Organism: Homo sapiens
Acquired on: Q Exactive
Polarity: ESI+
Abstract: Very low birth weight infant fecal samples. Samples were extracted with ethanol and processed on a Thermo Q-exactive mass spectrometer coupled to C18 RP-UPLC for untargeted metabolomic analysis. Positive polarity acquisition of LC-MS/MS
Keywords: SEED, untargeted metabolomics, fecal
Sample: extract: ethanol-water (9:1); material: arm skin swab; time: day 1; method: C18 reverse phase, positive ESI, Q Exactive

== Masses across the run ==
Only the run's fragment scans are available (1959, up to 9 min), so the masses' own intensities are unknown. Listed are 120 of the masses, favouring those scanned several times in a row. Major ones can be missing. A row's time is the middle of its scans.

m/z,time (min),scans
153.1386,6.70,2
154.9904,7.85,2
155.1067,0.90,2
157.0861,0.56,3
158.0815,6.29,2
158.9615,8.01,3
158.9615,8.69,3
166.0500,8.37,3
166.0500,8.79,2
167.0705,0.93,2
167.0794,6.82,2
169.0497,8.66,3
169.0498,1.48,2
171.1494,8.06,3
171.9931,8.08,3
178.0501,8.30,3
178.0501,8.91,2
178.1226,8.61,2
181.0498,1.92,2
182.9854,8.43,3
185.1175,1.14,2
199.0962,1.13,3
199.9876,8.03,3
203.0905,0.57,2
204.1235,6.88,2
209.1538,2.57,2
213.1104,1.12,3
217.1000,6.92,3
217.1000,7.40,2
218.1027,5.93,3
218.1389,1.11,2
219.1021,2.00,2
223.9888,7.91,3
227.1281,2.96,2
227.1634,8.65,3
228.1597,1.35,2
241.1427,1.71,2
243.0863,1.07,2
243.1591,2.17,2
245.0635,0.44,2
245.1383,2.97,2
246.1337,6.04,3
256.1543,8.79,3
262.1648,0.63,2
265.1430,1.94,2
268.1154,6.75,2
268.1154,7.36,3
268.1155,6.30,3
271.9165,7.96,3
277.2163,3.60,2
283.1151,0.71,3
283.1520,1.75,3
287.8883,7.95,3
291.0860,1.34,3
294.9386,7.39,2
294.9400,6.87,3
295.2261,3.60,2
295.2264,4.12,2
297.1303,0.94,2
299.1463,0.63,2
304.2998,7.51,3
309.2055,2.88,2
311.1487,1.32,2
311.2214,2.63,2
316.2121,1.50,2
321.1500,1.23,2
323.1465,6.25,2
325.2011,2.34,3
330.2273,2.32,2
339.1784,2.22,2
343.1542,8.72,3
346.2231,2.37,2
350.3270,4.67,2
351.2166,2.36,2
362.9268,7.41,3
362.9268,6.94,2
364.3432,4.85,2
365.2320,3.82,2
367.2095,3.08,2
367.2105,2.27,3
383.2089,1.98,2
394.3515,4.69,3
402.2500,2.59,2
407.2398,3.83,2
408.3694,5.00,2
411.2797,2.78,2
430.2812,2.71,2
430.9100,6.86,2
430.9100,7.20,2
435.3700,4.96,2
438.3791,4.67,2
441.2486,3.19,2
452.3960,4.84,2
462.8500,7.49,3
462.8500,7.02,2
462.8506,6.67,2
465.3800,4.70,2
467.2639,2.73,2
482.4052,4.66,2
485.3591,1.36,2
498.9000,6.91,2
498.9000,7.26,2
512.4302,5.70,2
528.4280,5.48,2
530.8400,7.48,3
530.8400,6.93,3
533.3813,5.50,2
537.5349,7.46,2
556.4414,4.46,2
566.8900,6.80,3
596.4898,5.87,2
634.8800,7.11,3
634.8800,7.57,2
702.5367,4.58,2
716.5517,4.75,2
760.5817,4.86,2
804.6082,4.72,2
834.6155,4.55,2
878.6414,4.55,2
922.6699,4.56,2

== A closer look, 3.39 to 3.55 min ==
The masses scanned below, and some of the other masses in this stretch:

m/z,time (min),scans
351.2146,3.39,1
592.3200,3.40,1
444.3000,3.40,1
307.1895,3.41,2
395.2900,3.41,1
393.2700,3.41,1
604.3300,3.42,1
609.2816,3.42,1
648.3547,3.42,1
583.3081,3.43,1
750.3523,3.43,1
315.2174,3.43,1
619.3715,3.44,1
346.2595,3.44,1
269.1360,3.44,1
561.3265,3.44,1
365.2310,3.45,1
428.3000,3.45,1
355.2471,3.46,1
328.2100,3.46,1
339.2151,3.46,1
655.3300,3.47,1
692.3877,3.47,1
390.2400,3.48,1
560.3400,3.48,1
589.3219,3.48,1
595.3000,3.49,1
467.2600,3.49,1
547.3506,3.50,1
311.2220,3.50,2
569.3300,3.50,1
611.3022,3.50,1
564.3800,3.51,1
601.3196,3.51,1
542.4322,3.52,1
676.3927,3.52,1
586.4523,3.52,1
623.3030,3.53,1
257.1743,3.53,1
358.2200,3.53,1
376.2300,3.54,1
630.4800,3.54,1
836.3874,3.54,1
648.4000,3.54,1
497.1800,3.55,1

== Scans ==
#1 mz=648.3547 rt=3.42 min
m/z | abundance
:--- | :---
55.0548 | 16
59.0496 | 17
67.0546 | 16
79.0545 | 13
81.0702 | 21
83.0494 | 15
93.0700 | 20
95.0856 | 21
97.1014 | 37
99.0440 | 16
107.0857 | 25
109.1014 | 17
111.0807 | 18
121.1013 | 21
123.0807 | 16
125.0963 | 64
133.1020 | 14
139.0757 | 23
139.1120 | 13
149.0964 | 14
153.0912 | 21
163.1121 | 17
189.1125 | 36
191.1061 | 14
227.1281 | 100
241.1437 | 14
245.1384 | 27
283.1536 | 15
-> By mass alone: 163.1121 C11H15O+, 149.0964 C10H13O+, 139.1120 C9H15O+, 133.1020 C10H13+, 111.0807 C7H11O+, 109.1014 C8H13+, 107.0857 C8H11+, 97.1014 C7H13+, 95.0856 C7H11+, 93.0700 C7H9+, 83.0494 C5H7O+, 81.0702 C6H9+, 79.0545 C6H7+, 67.0546 C5H7+, 59.0496 C3H7O+, 55.0548 C4H7+. Candidate ion formulas, none certain: C38H50NO8+, score 0.36.

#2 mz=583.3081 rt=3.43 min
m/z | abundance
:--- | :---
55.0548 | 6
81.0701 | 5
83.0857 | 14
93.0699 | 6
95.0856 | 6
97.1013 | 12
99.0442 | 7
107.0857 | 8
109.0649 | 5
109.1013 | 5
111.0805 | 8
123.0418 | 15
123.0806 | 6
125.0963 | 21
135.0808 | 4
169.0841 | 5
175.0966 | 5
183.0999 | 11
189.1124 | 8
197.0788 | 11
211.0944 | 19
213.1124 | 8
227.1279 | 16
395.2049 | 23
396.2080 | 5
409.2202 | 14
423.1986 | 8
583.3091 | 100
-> Best ion formula, uncertain: C28H48NaO11+.
Peaks:
  583.3091: C28H48NaO11+ precursor
  423.1986: C20H32NaO8+
  409.2202: C20H34NaO7+
  227.1279: C12H19O4+
  213.1124: C11H17O4+
  211.0944: C9H16NaO4+
  197.0788: C8H14NaO4+
  189.1124: C9H17O4+
  183.0999: C8H16NaO3+
  175.0966: C8H15O4+
  169.0841: C7H14NaO3+
  135.0808: C9H11O+
  123.0418: C5H8NaO2+
  111.0805: C7H11O+
  109.1013: C8H13+
  109.0649: C7H9O+
  107.0857: C8H11+
  99.0442: C5H7O2+
  97.1013: C7H13+
  95.0856: C7H11+
  93.0699: C7H9+
  83.0857: C6H11+
  81.0701: C6H9+
  55.0548: C4H7+

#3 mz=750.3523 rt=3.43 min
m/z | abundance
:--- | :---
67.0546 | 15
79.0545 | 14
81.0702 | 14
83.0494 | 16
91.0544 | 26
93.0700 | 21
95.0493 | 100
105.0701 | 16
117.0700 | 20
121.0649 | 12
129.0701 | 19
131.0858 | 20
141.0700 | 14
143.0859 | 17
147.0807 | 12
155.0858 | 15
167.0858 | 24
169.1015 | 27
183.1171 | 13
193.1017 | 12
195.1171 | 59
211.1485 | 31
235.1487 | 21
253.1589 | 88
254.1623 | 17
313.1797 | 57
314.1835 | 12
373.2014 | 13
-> Ion C34H56NO17+, likely [M+NH4]+ of C34H52O17; structure open.
Peaks:
  373.2014: C22H29O5+
  313.1797: C20H25O3+
  253.1589: C18H21O+
  235.1487: C18H19+
  211.1485: C16H19+
  195.1171: C15H15+
  193.1017: C15H13+
  183.1171: C14H15+
  169.1015: C13H13+
  167.0858: C13H11+
  155.0858: C12H11+
  147.0807: C10H11O+
  143.0859: C11H11+
  141.0700: C11H9+
  131.0858: C10H11+
  129.0701: C10H9+
  121.0649: C8H9O+
  117.0700: C9H9+
  105.0701: C8H9+
  95.0493: C6H7O+
  93.0700: C7H9+
  91.0544: C7H7+
  83.0494: C5H7O+
  81.0702: C6H9+
  79.0545: C6H7+
  67.0546: C5H7+

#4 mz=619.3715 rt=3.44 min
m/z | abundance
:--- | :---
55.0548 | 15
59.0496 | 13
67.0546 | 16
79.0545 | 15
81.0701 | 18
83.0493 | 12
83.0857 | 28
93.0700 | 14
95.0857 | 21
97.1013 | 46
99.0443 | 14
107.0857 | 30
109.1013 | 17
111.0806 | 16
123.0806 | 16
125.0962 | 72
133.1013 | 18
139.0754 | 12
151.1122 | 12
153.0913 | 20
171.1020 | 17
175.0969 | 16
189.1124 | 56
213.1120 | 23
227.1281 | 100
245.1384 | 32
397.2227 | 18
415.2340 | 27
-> Best ion formula, uncertain: C31H55O12+. This ion alone may not settle the call.
Peaks:
  415.2340: C21H35O8+
  397.2227: C21H33O7+
  245.1384: C12H21O5+
  227.1281: C12H19O4+
  213.1120: C11H17O4+
  189.1124: C9H17O4+
  175.0969: C8H15O4+
  171.1020: C9H15O3+
  153.0913: C9H13O2+
  151.1122: C10H15O+
  139.0754: C8H11O2+
  133.1013: C10H13+
  111.0806: C7H11O+
  109.1013: C8H13+
  107.0857: C8H11+
  99.0443: C5H7O2+
  97.1013: C7H13+
  95.0857: C7H11+
  93.0700: C7H9+
  83.0857: C6H11+
  83.0493: C5H7O+
  81.0701: C6H9+
  79.0545: C6H7+
  67.0546: C5H7+
  59.0496: C3H7O+
  55.0548: C4H7+

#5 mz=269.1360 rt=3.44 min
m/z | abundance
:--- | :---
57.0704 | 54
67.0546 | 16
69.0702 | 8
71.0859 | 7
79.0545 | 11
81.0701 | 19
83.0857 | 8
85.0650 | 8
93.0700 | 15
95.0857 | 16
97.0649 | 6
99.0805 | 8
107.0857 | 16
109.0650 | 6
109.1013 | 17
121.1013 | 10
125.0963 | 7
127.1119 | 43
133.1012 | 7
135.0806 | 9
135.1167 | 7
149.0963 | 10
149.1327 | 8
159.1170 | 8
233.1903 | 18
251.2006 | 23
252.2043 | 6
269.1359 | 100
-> Best ion formula, uncertain: C12H22NaO5+.
Peaks:
  269.1359: C12H22NaO5+ precursor
  149.1327: C11H17+
  149.0963: C10H13O+
  135.1167: C10H15+
  135.0806: C9H11O+
  133.1012: C10H13+
  127.1119: C8H15O+
  109.1013: C8H13+
  109.0650: C7H9O+
  107.0857: C8H11+
  99.0805: C6H11O+
  97.0649: C6H9O+
  95.0857: C7H11+
  93.0700: C7H9+
  85.0650: C5H9O+
  83.0857: C6H11+
  81.0701: C6H9+
  79.0545: C6H7+
  71.0859: C5H11+
  69.0702: C5H9+
  67.0546: C5H7+
  57.0704: C4H9+

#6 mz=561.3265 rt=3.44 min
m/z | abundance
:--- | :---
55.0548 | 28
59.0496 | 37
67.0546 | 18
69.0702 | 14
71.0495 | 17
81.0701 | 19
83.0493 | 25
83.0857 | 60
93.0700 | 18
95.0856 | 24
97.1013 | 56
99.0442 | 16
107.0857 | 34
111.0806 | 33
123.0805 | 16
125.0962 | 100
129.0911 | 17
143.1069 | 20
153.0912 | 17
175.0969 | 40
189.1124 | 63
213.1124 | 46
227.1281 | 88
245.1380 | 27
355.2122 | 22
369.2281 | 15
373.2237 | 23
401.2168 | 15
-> Best ion formula, uncertain: C28H49O11+.
Peaks:
  401.2168: C20H33O8+
  373.2237: C19H33O7+
  369.2281: C20H33O6+
  355.2122: C19H31O6+
  245.1380: C12H21O5+
  227.1281: C12H19O4+
  213.1124: C11H17O4+
  189.1124: C9H17O4+
  175.0969: C8H15O4+
  153.0912: C9H13O2+
  143.1069: C8H15O2+
  129.0911: C7H13O2+
  111.0806: C7H11O+
  107.0857: C8H11+
  99.0442: C5H7O2+
  97.1013: C7H13+
  95.0856: C7H11+
  93.0700: C7H9+
  83.0857: C6H11+
  83.0493: C5H7O+
  81.0701: C6H9+
  71.0495: C4H7O+
  69.0702: C5H9+
  67.0546: C5H7+
  59.0496: C3H7O+
  55.0548: C4H7+

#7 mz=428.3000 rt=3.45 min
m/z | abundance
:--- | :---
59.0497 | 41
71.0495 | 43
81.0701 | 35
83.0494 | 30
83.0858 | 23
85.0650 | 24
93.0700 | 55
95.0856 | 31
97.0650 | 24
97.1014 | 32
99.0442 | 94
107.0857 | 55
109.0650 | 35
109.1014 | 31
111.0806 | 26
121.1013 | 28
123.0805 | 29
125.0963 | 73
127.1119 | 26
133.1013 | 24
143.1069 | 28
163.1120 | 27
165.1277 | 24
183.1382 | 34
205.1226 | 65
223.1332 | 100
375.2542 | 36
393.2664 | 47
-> Ion C23H42NO6+, likely [M+NH4]+ of C23H38O6; structure open.
Peaks:
  375.2542: C23H35O4+
  223.1332: C13H19O3+
  205.1226: C13H17O2+
  183.1382: C11H19O2+
  165.1277: C11H17O+
  163.1120: C11H15O+
  143.1069: C8H15O2+
  133.1013: C10H13+
  127.1119: C8H15O+
  111.0806: C7H11O+
  109.1014: C8H13+
  109.0650: C7H9O+
  107.0857: C8H11+
  99.0442: C5H7O2+
  97.1014: C7H13+
  97.0650: C6H9O+
  95.0856: C7H11+
  93.0700: C7H9+
  85.0650: C5H9O+
  83.0858: C6H11+
  83.0494: C5H7O+
  81.0701: C6H9+
  71.0495: C4H7O+
  59.0497: C3H7O+

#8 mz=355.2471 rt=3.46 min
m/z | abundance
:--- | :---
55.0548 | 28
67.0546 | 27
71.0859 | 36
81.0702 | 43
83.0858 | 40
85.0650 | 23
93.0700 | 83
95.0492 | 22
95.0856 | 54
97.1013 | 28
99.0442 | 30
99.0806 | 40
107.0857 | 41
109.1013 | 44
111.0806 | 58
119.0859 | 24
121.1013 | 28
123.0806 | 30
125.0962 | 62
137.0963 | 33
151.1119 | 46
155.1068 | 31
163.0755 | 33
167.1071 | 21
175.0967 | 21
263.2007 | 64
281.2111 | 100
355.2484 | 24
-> Best ion formula, uncertain: C20H35O5+. This scan alone may not settle the call.
Peaks:
  355.2484: C20H35O5+ precursor
  281.2111: C17H29O3+
  263.2007: C17H27O2+
  175.0967: C8H15O4+
  167.1071: C10H15O2+
  163.0755: C10H11O2+
  155.1068: C9H15O2+
  151.1119: C10H15O+
  137.0963: C9H13O+
  119.0859: C9H11+
  111.0806: C7H11O+
  109.1013: C8H13+
  107.0857: C8H11+
  99.0806: C6H11O+
  99.0442: C5H7O2+
  97.1013: C7H13+
  95.0856: C7H11+
  95.0492: C6H7O+
  93.0700: C7H9+
  85.0650: C5H9O+
  83.0858: C6H11+
  81.0702: C6H9+
  71.0859: C5H11+
  67.0546: C5H7+
  55.0548: C4H7+

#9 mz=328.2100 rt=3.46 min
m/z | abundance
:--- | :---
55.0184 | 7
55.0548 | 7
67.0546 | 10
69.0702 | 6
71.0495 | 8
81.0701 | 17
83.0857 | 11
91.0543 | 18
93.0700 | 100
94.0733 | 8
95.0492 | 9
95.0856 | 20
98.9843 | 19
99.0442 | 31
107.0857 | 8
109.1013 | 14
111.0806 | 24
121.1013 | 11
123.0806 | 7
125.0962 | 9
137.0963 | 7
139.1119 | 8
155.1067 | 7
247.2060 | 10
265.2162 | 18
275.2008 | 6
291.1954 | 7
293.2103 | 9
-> Ion C17H30NO5+, likely [M+NH4]+ of C17H26O5; structure open.
Peaks:
  155.1067: C9H15O2+
  139.1119: C9H15O+
  137.0963: C9H13O+
  111.0806: C7H11O+
  109.1013: C8H13+
  107.0857: C8H11+
  99.0442: C5H7O2+
  95.0856: C7H11+
  95.0492: C6H7O+
  93.0700: C7H9+
  91.0543: C7H7+
  83.0857: C6H11+
  81.0701: C6H9+
  71.0495: C4H7O+
  69.0702: C5H9+
  67.0546: C5H7+
  55.0548: C4H7+
  55.0184: C3H3O+

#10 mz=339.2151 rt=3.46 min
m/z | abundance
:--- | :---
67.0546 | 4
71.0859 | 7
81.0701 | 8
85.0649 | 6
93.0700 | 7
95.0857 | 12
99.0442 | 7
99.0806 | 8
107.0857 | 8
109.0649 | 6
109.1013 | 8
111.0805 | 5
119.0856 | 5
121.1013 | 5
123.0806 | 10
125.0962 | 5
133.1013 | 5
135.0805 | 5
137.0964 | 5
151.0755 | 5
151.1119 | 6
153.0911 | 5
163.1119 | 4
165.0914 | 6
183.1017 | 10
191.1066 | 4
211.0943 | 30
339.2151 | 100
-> Best ion formula, uncertain: C19H31O5+. This scan alone may not settle the call.
Peaks:
  339.2151: C19H31O5+ precursor
  191.1066: C12H15O2+
  183.1017: C10H15O3+
  165.0914: C10H13O2+
  163.1119: C11H15O+
  153.0911: C9H13O2+
  151.1119: C10H15O+
  151.0755: C9H11O2+
  137.0964: C9H13O+
  135.0805: C9H11O+
  133.1013: C10H13+
  119.0856: C9H11+
  111.0805: C7H11O+
  109.1013: C8H13+
  109.0649: C7H9O+
  107.0857: C8H11+
  99.0806: C6H11O+
  99.0442: C5H7O2+
  95.0857: C7H11+
  93.0700: C7H9+
  85.0649: C5H9O+
  81.0701: C6H9+
  71.0859: C5H11+
  67.0546: C5H7+
Ranked candidates for C19H30O5 [M+H]+:
  idebenone, COC1=C(OC)C(=O)C(CCCCCCCCCCO)=C(C)C1=O, p=0.17
  not listed, p=0.83

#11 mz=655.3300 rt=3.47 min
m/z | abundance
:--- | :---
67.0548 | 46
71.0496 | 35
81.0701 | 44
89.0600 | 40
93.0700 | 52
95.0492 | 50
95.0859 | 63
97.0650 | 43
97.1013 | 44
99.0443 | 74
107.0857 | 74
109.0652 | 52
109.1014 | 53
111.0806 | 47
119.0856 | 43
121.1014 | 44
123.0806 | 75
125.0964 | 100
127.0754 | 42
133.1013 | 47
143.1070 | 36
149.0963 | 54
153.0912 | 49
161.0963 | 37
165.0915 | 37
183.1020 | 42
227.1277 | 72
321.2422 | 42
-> Best ion formula, uncertain: C31H52NaO13+.
Peaks:
  321.2422: C20H33O3+
  227.1277: C12H19O4+
  183.1020: C10H15O3+
  165.0915: C10H13O2+
  161.0963: C11H13O+
  153.0912: C9H13O2+
  149.0963: C10H13O+
  143.1070: C8H15O2+
  133.1013: C10H13+
  127.0754: C7H11O2+
  119.0856: C9H11+
  111.0806: C7H11O+
  109.1014: C8H13+
  109.0652: C7H9O+
  107.0857: C8H11+
  99.0443: C5H7O2+
  97.1013: C7H13+
  97.0650: C6H9O+
  95.0859: C7H11+
  95.0492: C6H7O+
  93.0700: C7H9+
  89.0600: C4H9O2+
  81.0701: C6H9+
  71.0496: C4H7O+
  67.0548: C5H7+

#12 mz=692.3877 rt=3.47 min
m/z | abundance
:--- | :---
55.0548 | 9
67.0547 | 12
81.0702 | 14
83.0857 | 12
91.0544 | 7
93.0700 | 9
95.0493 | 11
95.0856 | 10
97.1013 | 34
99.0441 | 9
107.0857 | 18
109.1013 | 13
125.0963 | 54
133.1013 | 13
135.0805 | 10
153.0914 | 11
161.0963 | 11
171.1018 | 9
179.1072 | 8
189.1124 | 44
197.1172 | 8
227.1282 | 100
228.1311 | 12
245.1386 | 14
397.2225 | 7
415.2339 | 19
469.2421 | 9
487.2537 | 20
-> By mass alone: 133.1013 C10H13+, 109.1013 C8H13+, 107.0857 C8H11+, 97.1013 C7H13+, 95.0856 C7H11+, 93.0700 C7H9+, 91.0544 C7H7+, 83.0857 C6H11+, 81.0702 C6H9+, 67.0547 C5H7+, 55.0548 C4H7+. Candidate ion formulas, none certain: C33H58NO14+, score 0.23.

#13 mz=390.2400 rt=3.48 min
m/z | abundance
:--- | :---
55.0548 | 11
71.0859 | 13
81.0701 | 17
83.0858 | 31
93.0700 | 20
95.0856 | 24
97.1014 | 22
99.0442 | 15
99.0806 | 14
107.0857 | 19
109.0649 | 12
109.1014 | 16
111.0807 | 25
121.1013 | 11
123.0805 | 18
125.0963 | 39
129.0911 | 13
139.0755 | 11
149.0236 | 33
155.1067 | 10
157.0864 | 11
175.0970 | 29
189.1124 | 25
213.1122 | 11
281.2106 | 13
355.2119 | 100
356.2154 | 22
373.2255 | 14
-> By mass alone: 157.0864 C8H13O3+, 111.0807 C7H11O+, 109.1014 C8H13+, 109.0649 C7H9O+, 107.0857 C8H11+, 99.0442 C5H7O2+, 97.1014 C7H13+, 95.0856 C7H11+, 93.0700 C7H9+, 83.0858 C6H11+, 81.0701 C6H9+, 71.0859 C5H11+, 55.0548 C4H7+.

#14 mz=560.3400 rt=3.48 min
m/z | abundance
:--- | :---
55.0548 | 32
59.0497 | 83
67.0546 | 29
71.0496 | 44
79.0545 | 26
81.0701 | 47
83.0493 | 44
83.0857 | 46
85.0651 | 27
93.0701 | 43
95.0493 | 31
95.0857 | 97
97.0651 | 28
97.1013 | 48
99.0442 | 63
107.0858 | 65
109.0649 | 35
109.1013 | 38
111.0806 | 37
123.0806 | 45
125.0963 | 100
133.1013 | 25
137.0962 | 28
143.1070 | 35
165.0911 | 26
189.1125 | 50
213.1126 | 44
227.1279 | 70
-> By mass alone: 143.1070 C8H15O2+, 133.1013 C10H13+, 109.1013 C8H13+, 107.0858 C8H11+, 99.0442 C5H7O2+, 97.1013 C7H13+, 97.0651 C6H9O+, 95.0857 C7H11+, 93.0701 C7H9+, 85.0651 C5H9O+, 83.0857 C6H11+, 83.0493 C5H7O+, 81.0701 C6H9+, 79.0545 C6H7+, 71.0496 C4H7O+, 67.0546 C5H7+, 59.0497 C3H7O+, 55.0548 C4H7+. Candidate ion formulas, none certain: C35H46NO5+, score 0.10.

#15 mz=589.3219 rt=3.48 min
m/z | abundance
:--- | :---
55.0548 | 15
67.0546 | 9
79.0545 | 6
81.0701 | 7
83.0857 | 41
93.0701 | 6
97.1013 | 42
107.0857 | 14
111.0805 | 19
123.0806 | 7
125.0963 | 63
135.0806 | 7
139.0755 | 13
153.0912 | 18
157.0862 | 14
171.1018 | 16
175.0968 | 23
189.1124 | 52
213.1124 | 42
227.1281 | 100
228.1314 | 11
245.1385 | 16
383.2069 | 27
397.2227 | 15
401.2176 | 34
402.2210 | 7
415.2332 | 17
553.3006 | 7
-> Best ion formula, uncertain: C29H49O12+.
Peaks:
  553.3006: C29H45O10+
  415.2332: C21H35O8+
  401.2176: C20H33O8+
  397.2227: C21H33O7+
  383.2069: C20H31O7+
  245.1385: C12H21O5+
  227.1281: C12H19O4+
  213.1124: C11H17O4+
  189.1124: C9H17O4+
  175.0968: C8H15O4+
  171.1018: C9H15O3+
  157.0862: C8H13O3+
  153.0912: C9H13O2+
  139.0755: C8H11O2+
  135.0806: C9H11O+
  111.0805: C7H11O+
  107.0857: C8H11+
  97.1013: C7H13+
  93.0701: C7H9+
  83.0857: C6H11+
  81.0701: C6H9+
  79.0545: C6H7+
  67.0546: C5H7+
  55.0548: C4H7+

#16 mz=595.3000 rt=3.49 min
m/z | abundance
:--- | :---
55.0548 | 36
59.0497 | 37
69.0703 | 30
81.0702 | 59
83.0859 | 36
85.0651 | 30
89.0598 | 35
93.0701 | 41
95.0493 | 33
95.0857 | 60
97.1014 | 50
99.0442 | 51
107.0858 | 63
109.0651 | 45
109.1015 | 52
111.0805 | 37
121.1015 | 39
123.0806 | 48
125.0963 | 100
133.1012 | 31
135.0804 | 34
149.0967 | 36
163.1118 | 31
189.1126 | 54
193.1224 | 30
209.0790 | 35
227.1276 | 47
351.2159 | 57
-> By mass alone: 149.0967 C10H13O+, 133.1012 C10H13+, 109.1015 C8H13+, 109.0651 C7H9O+, 107.0858 C8H11+, 99.0442 C5H7O2+, 97.1014 C7H13+, 95.0857 C7H11+, 95.0493 C6H7O+, 93.0701 C7H9+, 89.0598 C4H9O2+, 85.0651 C5H9O+, 83.0859 C6H11+, 81.0702 C6H9+, 69.0703 C5H9+, 59.0497 C3H7O+, 55.0548 C4H7+. Possible markers: 89.0598 (polyethylene glycol unit).

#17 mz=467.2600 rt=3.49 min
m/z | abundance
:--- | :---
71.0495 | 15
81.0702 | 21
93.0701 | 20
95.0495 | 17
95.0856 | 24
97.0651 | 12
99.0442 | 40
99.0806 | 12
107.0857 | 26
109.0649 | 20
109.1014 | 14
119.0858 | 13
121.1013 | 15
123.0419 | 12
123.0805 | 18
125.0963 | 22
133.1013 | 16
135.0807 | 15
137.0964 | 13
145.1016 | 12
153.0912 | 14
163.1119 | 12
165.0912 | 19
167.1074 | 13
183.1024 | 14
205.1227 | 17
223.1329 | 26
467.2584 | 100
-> By mass alone: 145.1016 C11H13+, 137.0964 C9H13O+, 135.0807 C9H11O+, 133.1013 C10H13+, 119.0858 C9H11+, 109.1014 C8H13+, 107.0857 C8H11+, 99.0806 C6H11O+, 99.0442 C5H7O2+, 97.0651 C6H9O+, 95.0856 C7H11+, 95.0495 C6H7O+, 93.0701 C7H9+, 81.0702 C6H9+, 71.0495 C4H7O+. Candidate ion formulas, none certain: C20H39N2O10+, score 0.46; C32H35O3+, score 0.12.

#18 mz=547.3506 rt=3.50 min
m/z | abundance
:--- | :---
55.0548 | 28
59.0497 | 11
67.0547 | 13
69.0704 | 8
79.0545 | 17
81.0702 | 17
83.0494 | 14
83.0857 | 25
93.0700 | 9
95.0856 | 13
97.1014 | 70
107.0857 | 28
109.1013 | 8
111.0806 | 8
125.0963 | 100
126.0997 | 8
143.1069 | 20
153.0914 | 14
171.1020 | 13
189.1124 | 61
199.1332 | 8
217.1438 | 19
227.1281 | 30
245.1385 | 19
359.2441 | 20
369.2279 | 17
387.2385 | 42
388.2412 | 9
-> Best ion formula, uncertain: C28H51O10+. This ion alone may not settle the call.
Peaks:
  387.2385: C20H35O7+
  369.2279: C20H33O6+
  359.2441: C19H35O6+
  245.1385: C12H21O5+
  227.1281: C12H19O4+
  217.1438: C11H21O4+
  199.1332: C11H19O3+
  189.1124: C9H17O4+
  171.1020: C9H15O3+
  153.0914: C9H13O2+
  143.1069: C8H15O2+
  111.0806: C7H11O+
  109.1013: C8H13+
  107.0857: C8H11+
  97.1014: C7H13+
  95.0856: C7H11+
  93.0700: C7H9+
  83.0857: C6H11+
  83.0494: C5H7O+
  81.0702: C6H9+
  79.0545: C6H7+
  69.0704: C5H9+
  67.0547: C5H7+
  59.0497: C3H7O+
  55.0548: C4H7+

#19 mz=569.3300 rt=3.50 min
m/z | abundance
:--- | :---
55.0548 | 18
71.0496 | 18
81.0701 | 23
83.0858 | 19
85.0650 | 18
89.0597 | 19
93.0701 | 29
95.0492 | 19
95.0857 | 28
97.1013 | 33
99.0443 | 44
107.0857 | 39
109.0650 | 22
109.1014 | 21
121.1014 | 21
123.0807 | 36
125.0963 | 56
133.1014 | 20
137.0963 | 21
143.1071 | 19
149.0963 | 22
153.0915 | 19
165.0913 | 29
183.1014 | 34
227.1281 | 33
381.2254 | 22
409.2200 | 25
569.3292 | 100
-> Ion C28H50NaO10+, likely [M+Na]+ of C28H50O10; structure open. This ion alone may not settle the call.
Peaks:
  569.3292: C28H50NaO10+ precursor
  409.2200: C20H34NaO7+
  381.2254: C19H34NaO6+
  227.1281: C12H19O4+
  183.1014: C10H15O3+
  165.0913: C10H13O2+
  153.0915: C9H13O2+
  149.0963: C10H13O+
  143.1071: C8H15O2+
  137.0963: C9H13O+
  133.1014: C10H13+
  109.1014: C8H13+
  109.0650: C7H9O+
  107.0857: C8H11+
  99.0443: C5H7O2+
  97.1013: C7H13+
  95.0857: C7H11+
  95.0492: C6H7O+
  93.0701: C7H9+
  89.0597: C4H9O2+
  85.0650: C5H9O+
  83.0858: C6H11+
  81.0701: C6H9+
  71.0496: C4H7O+
  55.0548: C4H7+

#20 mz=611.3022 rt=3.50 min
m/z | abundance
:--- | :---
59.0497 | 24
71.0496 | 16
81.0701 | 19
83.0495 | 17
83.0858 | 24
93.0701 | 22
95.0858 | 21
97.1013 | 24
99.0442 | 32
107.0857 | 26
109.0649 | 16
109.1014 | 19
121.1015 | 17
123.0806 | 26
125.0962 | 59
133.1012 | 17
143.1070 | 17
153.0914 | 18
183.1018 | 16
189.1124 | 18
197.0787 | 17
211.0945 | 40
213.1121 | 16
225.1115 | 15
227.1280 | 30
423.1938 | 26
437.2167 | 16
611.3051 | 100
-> Best ion formula, uncertain: C29H48NaO12+.
Peaks:
  611.3051: C29H48NaO12+ precursor
  227.1280: C12H19O4+
  225.1115: C12H17O4+
  213.1121: C11H17O4+
  211.0945: C9H16NaO4+
  197.0787: C8H14NaO4+
  189.1124: C9H17O4+
  183.1018: C10H15O3+
  153.0914: C9H13O2+
  143.1070: C8H15O2+
  133.1012: C10H13+
  109.1014: C8H13+
  109.0649: C7H9O+
  107.0857: C8H11+
  99.0442: C5H7O2+
  97.1013: C7H13+
  95.0858: C7H11+
  93.0701: C7H9+
  83.0858: C6H11+
  83.0495: C5H7O+
  81.0701: C6H9+
  71.0496: C4H7O+
  59.0497: C3H7O+

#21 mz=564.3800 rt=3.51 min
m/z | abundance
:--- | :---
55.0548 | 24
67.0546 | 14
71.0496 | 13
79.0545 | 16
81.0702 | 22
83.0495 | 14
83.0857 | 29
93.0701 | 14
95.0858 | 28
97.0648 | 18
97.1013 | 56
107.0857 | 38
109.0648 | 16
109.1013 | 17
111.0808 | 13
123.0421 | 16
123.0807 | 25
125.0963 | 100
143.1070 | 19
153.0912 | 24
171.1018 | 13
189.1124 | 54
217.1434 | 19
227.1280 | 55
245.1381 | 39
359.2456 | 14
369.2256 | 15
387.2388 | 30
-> By mass alone: 143.1070 C8H15O2+, 111.0808 C7H11O+, 109.1013 C8H13+, 107.0857 C8H11+, 97.1013 C7H13+, 95.0858 C7H11+, 93.0701 C7H9+, 83.0857 C6H11+, 83.0495 C5H7O+, 81.0702 C6H9+, 79.0545 C6H7+, 71.0496 C4H7O+, 67.0546 C5H7+, 55.0548 C4H7+. Candidate ion formulas, none certain: C34H50N3O4+, score 0.15.

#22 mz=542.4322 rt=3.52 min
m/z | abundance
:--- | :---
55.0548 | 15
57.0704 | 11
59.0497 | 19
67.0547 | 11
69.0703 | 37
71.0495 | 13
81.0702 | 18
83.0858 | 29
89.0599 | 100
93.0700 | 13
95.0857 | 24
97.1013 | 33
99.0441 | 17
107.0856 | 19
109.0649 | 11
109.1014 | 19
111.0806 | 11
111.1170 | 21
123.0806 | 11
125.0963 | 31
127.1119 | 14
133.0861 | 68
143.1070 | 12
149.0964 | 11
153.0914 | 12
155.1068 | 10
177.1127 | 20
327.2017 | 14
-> By mass alone: 149.0964 C10H13O+, 143.1070 C8H15O2+, 133.0861 C6H13O3+, 127.1119 C8H15O+, 111.1170 C8H15+, 109.1014 C8H13+, 107.0856 C8H11+, 97.1013 C7H13+, 95.0857 C7H11+, 93.0700 C7H9+, 89.0599 C4H9O2+, 83.0858 C6H11+, 81.0702 C6H9+, 71.0495 C4H7O+, 69.0703 C5H9+, 67.0547 C5H7+, 59.0497 C3H7O+, 57.0704 C4H9+, 55.0548 C4H7+. Possible markers: 133.0861 (polyethylene glycol unit), 89.0599 (polyethylene glycol unit).

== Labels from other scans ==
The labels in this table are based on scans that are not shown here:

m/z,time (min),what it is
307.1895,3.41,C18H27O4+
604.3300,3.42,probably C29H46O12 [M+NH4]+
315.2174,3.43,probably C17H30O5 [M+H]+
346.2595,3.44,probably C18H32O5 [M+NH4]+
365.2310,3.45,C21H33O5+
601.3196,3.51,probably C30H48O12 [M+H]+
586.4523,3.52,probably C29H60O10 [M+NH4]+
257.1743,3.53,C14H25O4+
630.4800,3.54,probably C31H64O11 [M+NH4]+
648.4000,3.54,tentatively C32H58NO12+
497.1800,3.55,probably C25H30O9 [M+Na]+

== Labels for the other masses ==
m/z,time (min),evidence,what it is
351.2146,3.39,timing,probably [M+Na]+ of the molecule that gives 346.2595 (C18H32O5)
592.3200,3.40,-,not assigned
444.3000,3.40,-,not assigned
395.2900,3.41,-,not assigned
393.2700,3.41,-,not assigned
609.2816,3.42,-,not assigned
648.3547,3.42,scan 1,not assigned
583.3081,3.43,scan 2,tentatively C28H48NaO11+
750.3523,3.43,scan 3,probably C34H52O17 [M+NH4]+
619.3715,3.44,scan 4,tentatively C31H55O12+
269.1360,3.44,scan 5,tentatively C12H22NaO5+
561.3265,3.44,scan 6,tentatively C28H49O11+
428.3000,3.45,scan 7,probably C23H38O6 [M+NH4]+
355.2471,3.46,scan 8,tentatively C20H35O5+
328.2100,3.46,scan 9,probably C17H26O5 [M+NH4]+
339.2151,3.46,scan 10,tentatively C19H31O5+
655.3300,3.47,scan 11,tentatively C31H52NaO13+
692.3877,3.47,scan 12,not assigned
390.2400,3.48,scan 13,not assigned
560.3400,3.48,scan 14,not assigned
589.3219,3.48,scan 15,tentatively C29H49O12+
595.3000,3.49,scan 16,not assigned
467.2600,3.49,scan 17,not assigned
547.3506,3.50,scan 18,tentatively C28H51O10+
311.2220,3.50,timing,probably [M+H-H2O]+ of the molecule that gives 346.2595 (C18H32O5)
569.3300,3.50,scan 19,probably C28H50O10 [M+Na]+
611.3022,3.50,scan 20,tentatively C29H48NaO12+
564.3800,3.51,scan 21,not assigned
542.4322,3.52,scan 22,not assigned
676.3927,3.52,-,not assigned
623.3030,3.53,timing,probably [M+Na]+ of the molecule that gives 601.3196 (C30H48O12)
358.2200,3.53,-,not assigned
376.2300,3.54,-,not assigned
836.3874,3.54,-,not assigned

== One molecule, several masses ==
- At 3.44 min, 3 masses probably come from one molecule, C18H32O5: 346.2595 [M+NH4]+, 351.2146 [M+Na]+ and 311.2220 [M+H-H2O]+.
- At 3.51 min, 2 masses probably come from one molecule, C30H48O12: 601.3196 [M+H]+ and 623.3030 [M+Na]+.